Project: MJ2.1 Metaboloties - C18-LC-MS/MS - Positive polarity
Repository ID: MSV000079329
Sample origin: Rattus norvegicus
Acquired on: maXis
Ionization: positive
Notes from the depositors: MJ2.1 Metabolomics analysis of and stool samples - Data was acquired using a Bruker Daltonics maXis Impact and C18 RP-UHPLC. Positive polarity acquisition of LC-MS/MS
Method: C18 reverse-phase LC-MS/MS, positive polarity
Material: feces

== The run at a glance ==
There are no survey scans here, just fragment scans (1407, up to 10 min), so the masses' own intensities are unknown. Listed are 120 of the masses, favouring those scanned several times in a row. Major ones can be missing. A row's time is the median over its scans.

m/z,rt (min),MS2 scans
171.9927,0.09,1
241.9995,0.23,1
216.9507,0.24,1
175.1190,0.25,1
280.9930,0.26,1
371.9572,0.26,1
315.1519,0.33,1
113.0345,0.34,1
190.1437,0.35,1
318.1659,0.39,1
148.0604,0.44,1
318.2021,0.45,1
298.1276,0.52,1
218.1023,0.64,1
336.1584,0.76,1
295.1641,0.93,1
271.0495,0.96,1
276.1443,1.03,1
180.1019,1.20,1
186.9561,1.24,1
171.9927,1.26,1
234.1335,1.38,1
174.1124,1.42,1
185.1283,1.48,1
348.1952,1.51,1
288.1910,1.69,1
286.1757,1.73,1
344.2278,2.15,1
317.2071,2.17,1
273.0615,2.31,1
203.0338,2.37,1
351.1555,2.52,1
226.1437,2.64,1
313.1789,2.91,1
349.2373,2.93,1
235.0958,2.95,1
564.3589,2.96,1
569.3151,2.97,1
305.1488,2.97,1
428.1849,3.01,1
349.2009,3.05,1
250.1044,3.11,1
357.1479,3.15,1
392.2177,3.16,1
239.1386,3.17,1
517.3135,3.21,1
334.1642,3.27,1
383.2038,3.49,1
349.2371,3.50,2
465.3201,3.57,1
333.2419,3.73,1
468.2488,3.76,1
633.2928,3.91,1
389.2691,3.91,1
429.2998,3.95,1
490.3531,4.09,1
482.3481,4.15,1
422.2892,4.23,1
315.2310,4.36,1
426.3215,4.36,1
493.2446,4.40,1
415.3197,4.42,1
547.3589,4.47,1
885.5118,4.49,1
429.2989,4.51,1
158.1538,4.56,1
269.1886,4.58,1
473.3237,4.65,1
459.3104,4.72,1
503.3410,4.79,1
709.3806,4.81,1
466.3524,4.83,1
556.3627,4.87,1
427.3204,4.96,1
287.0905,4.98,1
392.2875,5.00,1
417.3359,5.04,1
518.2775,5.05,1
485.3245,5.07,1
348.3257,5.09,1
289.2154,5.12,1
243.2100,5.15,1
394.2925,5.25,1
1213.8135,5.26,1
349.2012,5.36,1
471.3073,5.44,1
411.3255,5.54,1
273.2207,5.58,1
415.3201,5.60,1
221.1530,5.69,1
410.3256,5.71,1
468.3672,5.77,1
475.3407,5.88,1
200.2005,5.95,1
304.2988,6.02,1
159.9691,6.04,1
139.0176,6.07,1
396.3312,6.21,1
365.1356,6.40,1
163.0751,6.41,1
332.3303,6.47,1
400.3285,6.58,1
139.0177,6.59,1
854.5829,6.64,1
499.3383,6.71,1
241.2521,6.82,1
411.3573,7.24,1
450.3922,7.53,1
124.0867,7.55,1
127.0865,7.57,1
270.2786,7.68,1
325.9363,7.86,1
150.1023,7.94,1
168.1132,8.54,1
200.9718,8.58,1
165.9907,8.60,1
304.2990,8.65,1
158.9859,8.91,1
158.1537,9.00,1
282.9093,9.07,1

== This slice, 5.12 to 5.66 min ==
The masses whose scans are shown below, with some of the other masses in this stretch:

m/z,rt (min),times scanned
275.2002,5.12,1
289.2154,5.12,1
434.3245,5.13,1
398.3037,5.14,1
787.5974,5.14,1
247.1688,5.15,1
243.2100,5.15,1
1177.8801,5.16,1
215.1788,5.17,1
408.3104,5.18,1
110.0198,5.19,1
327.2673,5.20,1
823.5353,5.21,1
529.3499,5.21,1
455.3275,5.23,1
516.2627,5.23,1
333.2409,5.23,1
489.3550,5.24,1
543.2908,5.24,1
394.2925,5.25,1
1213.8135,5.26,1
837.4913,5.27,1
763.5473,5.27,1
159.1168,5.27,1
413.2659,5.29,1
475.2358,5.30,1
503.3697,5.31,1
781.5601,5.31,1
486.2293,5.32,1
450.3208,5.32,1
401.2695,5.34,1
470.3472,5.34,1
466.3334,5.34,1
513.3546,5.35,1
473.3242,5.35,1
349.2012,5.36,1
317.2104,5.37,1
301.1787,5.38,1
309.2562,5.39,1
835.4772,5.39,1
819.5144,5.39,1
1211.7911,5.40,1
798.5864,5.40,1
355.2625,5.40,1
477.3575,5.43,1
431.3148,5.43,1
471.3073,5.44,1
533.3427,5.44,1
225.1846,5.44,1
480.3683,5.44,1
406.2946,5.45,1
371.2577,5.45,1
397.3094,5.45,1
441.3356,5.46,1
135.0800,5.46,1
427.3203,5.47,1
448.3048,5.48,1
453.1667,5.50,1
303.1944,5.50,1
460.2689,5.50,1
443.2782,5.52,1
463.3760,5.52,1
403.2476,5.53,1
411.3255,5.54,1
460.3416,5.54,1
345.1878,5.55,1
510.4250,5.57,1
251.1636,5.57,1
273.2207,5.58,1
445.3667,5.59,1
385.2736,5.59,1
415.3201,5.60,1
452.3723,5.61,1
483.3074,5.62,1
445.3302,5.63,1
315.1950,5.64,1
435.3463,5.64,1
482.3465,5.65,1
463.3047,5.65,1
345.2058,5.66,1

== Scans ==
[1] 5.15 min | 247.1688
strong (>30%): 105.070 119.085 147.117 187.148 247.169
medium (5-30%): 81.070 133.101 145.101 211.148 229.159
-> Assigned product ions: 187.148 C14H19+, 147.117 C11H15+, 119.085 C9H11+, 105.070 C8H9+. Composition C16H23O2+; not identified further. Confidence 1.00.

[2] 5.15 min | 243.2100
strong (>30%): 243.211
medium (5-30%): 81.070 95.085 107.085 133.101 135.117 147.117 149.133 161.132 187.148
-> Peaks explained: 187.148 C14H19+, 149.133 C11H17+, 147.117 C11H15+, 135.117 C10H15+, 95.085 C7H11+, 81.070 C6H9+. Composition C18H27+; not identified further. Confidence 1.00.

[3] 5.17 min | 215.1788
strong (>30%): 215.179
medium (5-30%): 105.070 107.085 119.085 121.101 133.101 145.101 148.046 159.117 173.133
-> Composition C16H23+; not identified further. Confidence 1.00.

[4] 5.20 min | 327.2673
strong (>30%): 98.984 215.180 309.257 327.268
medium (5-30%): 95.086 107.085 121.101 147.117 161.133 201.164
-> Composition C23H35O+; not identified further. Confidence 0.91.
Chance of each structure: C=C1C=CCC23CCC4C(CCC5CC(O)CCC54C)C2CCC13 as [M+H]+: 23% | C#CC(C)C1CCC2C3CC=C4CC(O)CCC4(C)C3CCC12C as [M+H]+: 10% | C=C=CC(O)C1CCC2C3CCC4CC(O)CCC4(C)C3CCC12C as [M+H-H2O]+: 5% | not listed: 62%

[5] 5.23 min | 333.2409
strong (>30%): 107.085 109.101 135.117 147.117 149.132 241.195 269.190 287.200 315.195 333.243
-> Mass differences fit C2H6O to 287.200. Fragments: 287.200 C19H27O2+, 269.190 C19H25O+, 149.132 C11H17+, 147.117 C11H15+, 135.117 C10H15+, 107.085 C8H11+. Ion C21H33O3+, likely [M+H]+ of C21H32O3; structure open. Confidence 0.71.
Chance of each structure: Alfaxalone, CC(=O)C1CCC2C3CCC4CC(O)CCC4(C)C3C(=O)CC12C as [M+H]+: 27% | CC(=O)C1=CC(O)C2C3CCC4CC(O)CCC4(C)C3CCC12C as [M+H]+: 10% | CC12CCC3C(CCC4CC(O)CCC43C)C1CC=C2C(=O)CO as [M+H]+ (in silico): 6% | Tetrahydrodeoxycortisol, CC12CCC(O)CC1CCC1C2CCC2(C)C1CCC2(O)C(=O)CO as [M+H-H2O]+: 6% | not listed: 51%

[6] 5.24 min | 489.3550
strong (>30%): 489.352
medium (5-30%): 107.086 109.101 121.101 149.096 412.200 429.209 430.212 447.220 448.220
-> Small ions: 149.096 C10H13O+, 121.101 C9H13+, 109.101 C8H13+, 107.086 C8H11+. No formula scored well. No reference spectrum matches.

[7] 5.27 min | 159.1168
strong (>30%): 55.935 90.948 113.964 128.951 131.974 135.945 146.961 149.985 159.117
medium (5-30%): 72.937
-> Tentative composition C12H15+. This spectrum alone may not be enough to confirm it. Much of the strong signal is not assigned to this ion.

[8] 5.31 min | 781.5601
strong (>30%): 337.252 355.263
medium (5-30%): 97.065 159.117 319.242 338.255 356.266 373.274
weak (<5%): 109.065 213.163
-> Composition C48H77O8+; not identified further. Confidence 1.00. Class: Steroids and steroid derivatives.

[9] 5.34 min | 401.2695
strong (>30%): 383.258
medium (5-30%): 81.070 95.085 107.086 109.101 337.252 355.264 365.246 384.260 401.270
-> Fragments: 383.258 C25H35O3+, 365.246 C25H33O2+, 355.264 C24H35O2+, 95.085 C7H11+. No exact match. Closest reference: Dehydrocholic acid, CC(CCC(=O)O)C1CCC2C3C(=O)CC4CC(=O)CCC4(C)C3CC(=O)C12C ([M+H-H2O]+ 385.2373), shifted by +16.0313 (+CH4). (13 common, 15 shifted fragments) Ion formula C25H37O4+. Treat the relationship as a lead only.

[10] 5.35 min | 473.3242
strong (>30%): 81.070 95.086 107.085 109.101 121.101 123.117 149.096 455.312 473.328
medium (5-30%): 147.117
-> Level 3: related to the [M+H]+ ion of 11-Keto-beta-boswellic acid, CC1CCC2(C)CCC3(C)C(=CC(=O)C4C5(C)CCC(O)C(C)(C(=O)O)C5CCC43C)C2C1C, with +O -CH2 (+1.9793 Da). (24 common, 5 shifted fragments) So [M+H]+ of C29H44O5. Treat the relationship as a lead only.

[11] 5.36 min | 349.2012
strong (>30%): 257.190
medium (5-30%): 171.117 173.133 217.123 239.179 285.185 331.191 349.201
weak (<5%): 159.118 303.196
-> Composition C20H29O5+; not identified further. Confidence 1.00.

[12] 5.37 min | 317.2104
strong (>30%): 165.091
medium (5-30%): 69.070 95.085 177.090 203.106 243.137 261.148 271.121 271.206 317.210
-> Composition C20H29O3+; not identified further. Confidence 0.99.

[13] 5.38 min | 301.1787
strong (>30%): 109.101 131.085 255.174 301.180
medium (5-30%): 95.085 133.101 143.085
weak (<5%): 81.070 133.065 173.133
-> Fragments: 255.174 C18H23O+, 143.085 C11H11+, 133.101 C10H13+, 131.085 C10H11+, 109.101 C8H13+, 95.085 C7H11+. Composition C19H25O3+; not identified further. Confidence 1.00. Class: Prenol lipids.

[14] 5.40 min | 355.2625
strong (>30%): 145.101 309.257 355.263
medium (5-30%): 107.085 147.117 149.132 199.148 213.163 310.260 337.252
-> Composition C24H35O2+; not identified further. Confidence 1.00. Class: Steroids and steroid derivatives.

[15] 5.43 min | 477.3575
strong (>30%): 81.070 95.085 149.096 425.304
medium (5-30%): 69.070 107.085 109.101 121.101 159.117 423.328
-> Mass differences fit 3 H2O to 423.328. Tentative composition C29H49O5+. This scan alone may not settle the call. Confidence 0.79.

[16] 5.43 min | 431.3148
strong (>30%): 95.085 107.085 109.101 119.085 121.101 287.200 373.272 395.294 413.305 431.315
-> Composition C27H43O4+; not identified further. Confidence 1.00. Class: Steroids and steroid derivatives.

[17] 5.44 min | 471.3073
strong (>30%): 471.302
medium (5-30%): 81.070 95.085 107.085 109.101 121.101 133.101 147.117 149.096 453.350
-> Small ions: 121.101 C9H13+, 109.101 C8H13+, 107.085 C8H11+, 95.085 C7H11+, 81.070 C6H9+. No formula scored well. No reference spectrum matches.

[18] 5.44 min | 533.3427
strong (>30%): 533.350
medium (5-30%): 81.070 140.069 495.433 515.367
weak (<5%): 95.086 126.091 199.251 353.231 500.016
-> Small ions: 95.086 C7H11+, 81.070 C6H9+. No formula scored well. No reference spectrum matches.

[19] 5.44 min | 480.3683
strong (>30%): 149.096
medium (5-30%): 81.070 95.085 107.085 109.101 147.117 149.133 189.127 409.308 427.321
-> Peaks explained: 427.321 C28H43O3+, 189.127 C13H17O+, 149.096 C10H13O+. Composition C28H50NO5+; not identified further. Confidence 0.99.

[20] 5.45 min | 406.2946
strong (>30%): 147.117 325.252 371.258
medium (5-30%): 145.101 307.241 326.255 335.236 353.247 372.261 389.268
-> Assigned product ions: 371.258 C24H35O3+, 353.247 C24H33O2+, 325.252 C23H33O+, 147.117 C11H15+. Composition C24H40NO4+; not identified further. Confidence 1.00. Class: Steroids and steroid derivatives.

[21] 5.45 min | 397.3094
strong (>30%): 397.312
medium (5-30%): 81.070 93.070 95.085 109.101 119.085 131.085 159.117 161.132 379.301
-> Assigned ions: 159.117 C12H15+, 95.085 C7H11+, 81.070 C6H9+. Composition C27H41O2+; not identified further. Confidence 1.00. Class: Steroids and steroid derivatives.

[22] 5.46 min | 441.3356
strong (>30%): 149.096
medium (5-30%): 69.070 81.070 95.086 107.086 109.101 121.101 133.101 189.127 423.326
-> Composition C29H45O3+; not identified further. Confidence 1.00.

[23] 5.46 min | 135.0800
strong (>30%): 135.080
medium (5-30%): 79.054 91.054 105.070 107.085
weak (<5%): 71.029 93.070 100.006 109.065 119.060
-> Composition C9H11O+; not identified further. Confidence 1.00.

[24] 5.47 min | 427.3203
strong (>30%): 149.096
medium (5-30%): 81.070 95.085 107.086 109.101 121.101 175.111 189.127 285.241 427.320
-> Composition C28H43O3+; not identified further. Confidence 1.00.

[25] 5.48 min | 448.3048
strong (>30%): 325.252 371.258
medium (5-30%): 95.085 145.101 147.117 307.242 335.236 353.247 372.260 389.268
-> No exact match. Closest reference: 6-acetyloxy-7-ethenyl-1,4a,7-trimethyl-3,4,4b,5,6,8,10,10a-octahydro-2H-phenanthrene-1-carboxylic acid, C=CC1(C)CC2=CCC3C(C)(C(=O)O)CCCC3(C)C2CC1OC(C)=O ([M+NH4]+ 378.2639), shifted by +70.0419 (+C4H6O). (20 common, 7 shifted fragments) Formula C26H38O5, [M+NH4]+. The link is tentative.

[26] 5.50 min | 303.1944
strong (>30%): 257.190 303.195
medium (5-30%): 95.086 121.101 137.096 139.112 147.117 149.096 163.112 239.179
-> Assigned product ions: 257.190 C18H25O+, 149.096 C10H13O+, 137.096 C9H13O+, 121.101 C9H13+. Ion C19H27O3+, likely [M+H]+ of C19H26O3; structure open. Confidence 0.81.
Chance of each structure for C19H26O3 [M+H]+: CC1(C(=O)O)CCCC2(C)C3=CCC4CC3(CCC12)CC4=O: 14% | CC12CCCC3(COC1=O)C1CCC4CC1(CCC23)CC4=O: 10% | CC12CCCC3(OC1=O)C2CCC12CC(=O)C(CCC13C)C2: 5% | not listed: 71%

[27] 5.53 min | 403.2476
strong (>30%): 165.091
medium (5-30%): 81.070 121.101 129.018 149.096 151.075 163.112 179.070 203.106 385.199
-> Ion C24H35O5+, likely [M+H]+ of C24H34O5; structure open. Confidence 0.78.

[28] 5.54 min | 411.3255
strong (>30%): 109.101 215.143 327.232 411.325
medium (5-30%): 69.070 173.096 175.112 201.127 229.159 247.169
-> Composition C28H43O2+; not identified further. Confidence 0.99.

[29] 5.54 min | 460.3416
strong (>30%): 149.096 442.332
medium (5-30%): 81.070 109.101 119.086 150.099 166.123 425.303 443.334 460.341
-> Composition C28H46NO4+; not identified further. Confidence 0.99.

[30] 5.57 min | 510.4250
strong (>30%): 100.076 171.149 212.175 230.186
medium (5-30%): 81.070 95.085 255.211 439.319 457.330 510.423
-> Small ions: 171.149 C9H19N2O+, 100.076 C5H10NO+, 95.085 C7H11+, 81.070 C6H9+. Candidate ion formulas, none certain: C29H56N3O4+, score 0.22. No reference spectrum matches.

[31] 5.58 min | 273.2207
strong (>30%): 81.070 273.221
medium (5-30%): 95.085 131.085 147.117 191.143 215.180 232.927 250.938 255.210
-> Composition C19H29O+; not identified further. Confidence 0.99.

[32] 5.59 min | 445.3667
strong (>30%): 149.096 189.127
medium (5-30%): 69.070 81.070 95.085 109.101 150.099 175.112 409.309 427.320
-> Fragment formulas: 189.127 C13H17O+, 175.112 C12H15O+, 149.096 C10H13O+, 109.101 C8H13+, 95.085 C7H11+, 81.070 C6H9+. Composition C29H49O3+; not identified further. Confidence 1.00. Class: Prenol lipids.
Chance of each structure for C29H48O3 [M+H]+: Cc1cc(C)c2c(c1C)OC(C)(CCCC(C)CCCC(C)CCCC(C)C(=O)O)CC2 (in silico): 12% | not listed: 88%

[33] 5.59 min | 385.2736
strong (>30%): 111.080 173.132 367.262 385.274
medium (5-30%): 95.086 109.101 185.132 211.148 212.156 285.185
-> Assigned product ions: 367.262 C25H35O2+, 173.132 C13H17+, 111.080 C7H11O+. Composition C25H37O3+; not identified further. Confidence 1.00.

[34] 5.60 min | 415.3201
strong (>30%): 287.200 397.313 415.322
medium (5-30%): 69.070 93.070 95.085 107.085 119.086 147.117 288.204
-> Composition C27H43O3+; not identified further. Confidence 1.00. Class: Steroids and steroid derivatives.

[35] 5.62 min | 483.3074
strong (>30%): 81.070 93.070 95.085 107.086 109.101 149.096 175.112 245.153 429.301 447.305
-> Composition C28H44NaO5+; not identified further. Another ion of the same compound would help confirm this. Confidence 0.90.

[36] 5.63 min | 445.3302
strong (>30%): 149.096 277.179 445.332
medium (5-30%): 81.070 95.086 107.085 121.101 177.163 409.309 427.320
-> Ion C28H45O4+, likely [M+H]+ of C28H44O4; structure open. Confidence 0.83.

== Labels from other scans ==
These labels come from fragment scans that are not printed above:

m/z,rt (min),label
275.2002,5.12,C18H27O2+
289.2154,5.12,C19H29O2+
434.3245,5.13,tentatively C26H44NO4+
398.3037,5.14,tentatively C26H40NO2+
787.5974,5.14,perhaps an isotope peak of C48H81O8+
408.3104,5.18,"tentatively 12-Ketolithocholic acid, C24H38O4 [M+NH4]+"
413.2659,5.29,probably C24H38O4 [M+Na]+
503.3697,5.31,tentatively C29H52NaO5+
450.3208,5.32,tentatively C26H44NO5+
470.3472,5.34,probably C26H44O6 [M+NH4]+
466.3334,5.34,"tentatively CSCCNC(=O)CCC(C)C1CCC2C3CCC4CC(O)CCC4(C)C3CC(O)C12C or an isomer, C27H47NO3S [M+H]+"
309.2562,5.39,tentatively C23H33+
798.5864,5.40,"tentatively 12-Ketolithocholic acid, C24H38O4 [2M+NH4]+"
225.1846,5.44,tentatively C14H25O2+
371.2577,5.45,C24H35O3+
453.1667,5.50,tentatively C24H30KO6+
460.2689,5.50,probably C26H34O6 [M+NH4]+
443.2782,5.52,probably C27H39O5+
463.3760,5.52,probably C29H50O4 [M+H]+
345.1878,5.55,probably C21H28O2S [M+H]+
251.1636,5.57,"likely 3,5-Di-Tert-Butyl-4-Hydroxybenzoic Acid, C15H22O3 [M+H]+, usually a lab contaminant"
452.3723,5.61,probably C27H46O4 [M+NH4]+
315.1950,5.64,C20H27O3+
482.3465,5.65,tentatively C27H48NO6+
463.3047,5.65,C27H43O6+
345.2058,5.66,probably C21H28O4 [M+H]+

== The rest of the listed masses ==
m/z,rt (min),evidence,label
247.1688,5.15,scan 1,C16H23O2+
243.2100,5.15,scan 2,C18H27+
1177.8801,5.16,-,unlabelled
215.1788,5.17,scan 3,C16H23+
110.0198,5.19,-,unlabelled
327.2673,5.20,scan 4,C23H35O+
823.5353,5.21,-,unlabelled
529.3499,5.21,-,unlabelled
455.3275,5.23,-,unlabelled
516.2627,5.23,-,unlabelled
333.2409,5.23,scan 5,probably C21H32O3 [M+H]+
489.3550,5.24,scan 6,unlabelled
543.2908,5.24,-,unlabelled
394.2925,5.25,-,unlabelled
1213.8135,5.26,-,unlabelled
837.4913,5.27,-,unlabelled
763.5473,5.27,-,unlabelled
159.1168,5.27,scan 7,tentatively C12H15+ (the spectrum may be mixed)
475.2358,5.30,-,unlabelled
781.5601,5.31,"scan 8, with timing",probably [2M+H]+ of the molecule that gives 413.2659 (C24H38O4)
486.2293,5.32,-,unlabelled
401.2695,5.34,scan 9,C25H37O4+
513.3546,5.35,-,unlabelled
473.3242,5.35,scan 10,probably C29H44O5 [M+H]+
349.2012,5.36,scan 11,C20H29O5+
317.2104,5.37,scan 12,C20H29O3+
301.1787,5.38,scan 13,C19H25O3+
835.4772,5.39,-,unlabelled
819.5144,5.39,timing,probably [2M+K]+ of the molecule that gives 798.5864 (tentatively 12-Ketolithocholic acid)
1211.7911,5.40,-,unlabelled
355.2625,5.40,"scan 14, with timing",probably [M+H-2H2O]+ of the molecule that gives 798.5864 (tentatively 12-Ketolithocholic acid)
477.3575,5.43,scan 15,tentatively C29H49O5+
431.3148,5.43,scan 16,C27H43O4+
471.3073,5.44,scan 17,unlabelled
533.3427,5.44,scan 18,unlabelled
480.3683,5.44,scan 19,C28H50NO5+
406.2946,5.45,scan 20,C24H40NO4+
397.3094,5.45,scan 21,C27H41O2+
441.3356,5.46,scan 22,C29H45O3+
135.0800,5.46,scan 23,C9H11O+
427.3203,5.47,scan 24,C28H43O3+
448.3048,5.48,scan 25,probably C26H38O5 [M+NH4]+
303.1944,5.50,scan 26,probably C19H26O3 [M+H]+
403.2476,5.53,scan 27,probably C24H34O5 [M+H]+
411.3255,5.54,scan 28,C28H43O2+
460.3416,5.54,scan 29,C28H46NO4+
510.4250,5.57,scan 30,unlabelled
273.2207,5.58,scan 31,C19H29O+
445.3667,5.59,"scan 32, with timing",probably [M+H-H2O]+ of the molecule that gives 463.3760 (C29H50O4)
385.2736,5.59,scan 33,C25H37O3+
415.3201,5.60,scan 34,C27H43O3+
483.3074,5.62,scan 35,probably C28H44NaO5+
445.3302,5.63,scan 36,probably C28H44O4 [M+H]+
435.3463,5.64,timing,probably [M+H]+ of the molecule that gives 452.3723 (C27H46O4)

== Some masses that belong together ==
- At 5.29 min, 2 masses probably come from one molecule, C24H38O4: 413.2659 [M+Na]+ and 781.5601 [2M+H]+.
- At 5.40 min, 3 masses probably come from one molecule, tentatively 12-Ketolithocholic acid (C24H38O4): 798.5864 [2M+NH4]+, 355.2625 [M+H-2H2O]+ and 819.5144 [2M+K]+.
- At 5.52 min, 2 masses probably come from one molecule, C29H50O4: 463.3760 [M+H]+ and 445.3667 [M+H-H2O]+.
- At 5.61 min, 2 masses probably come from one molecule, C27H46O4: 452.3723 [M+NH4]+ and 435.3463 [M+H]+.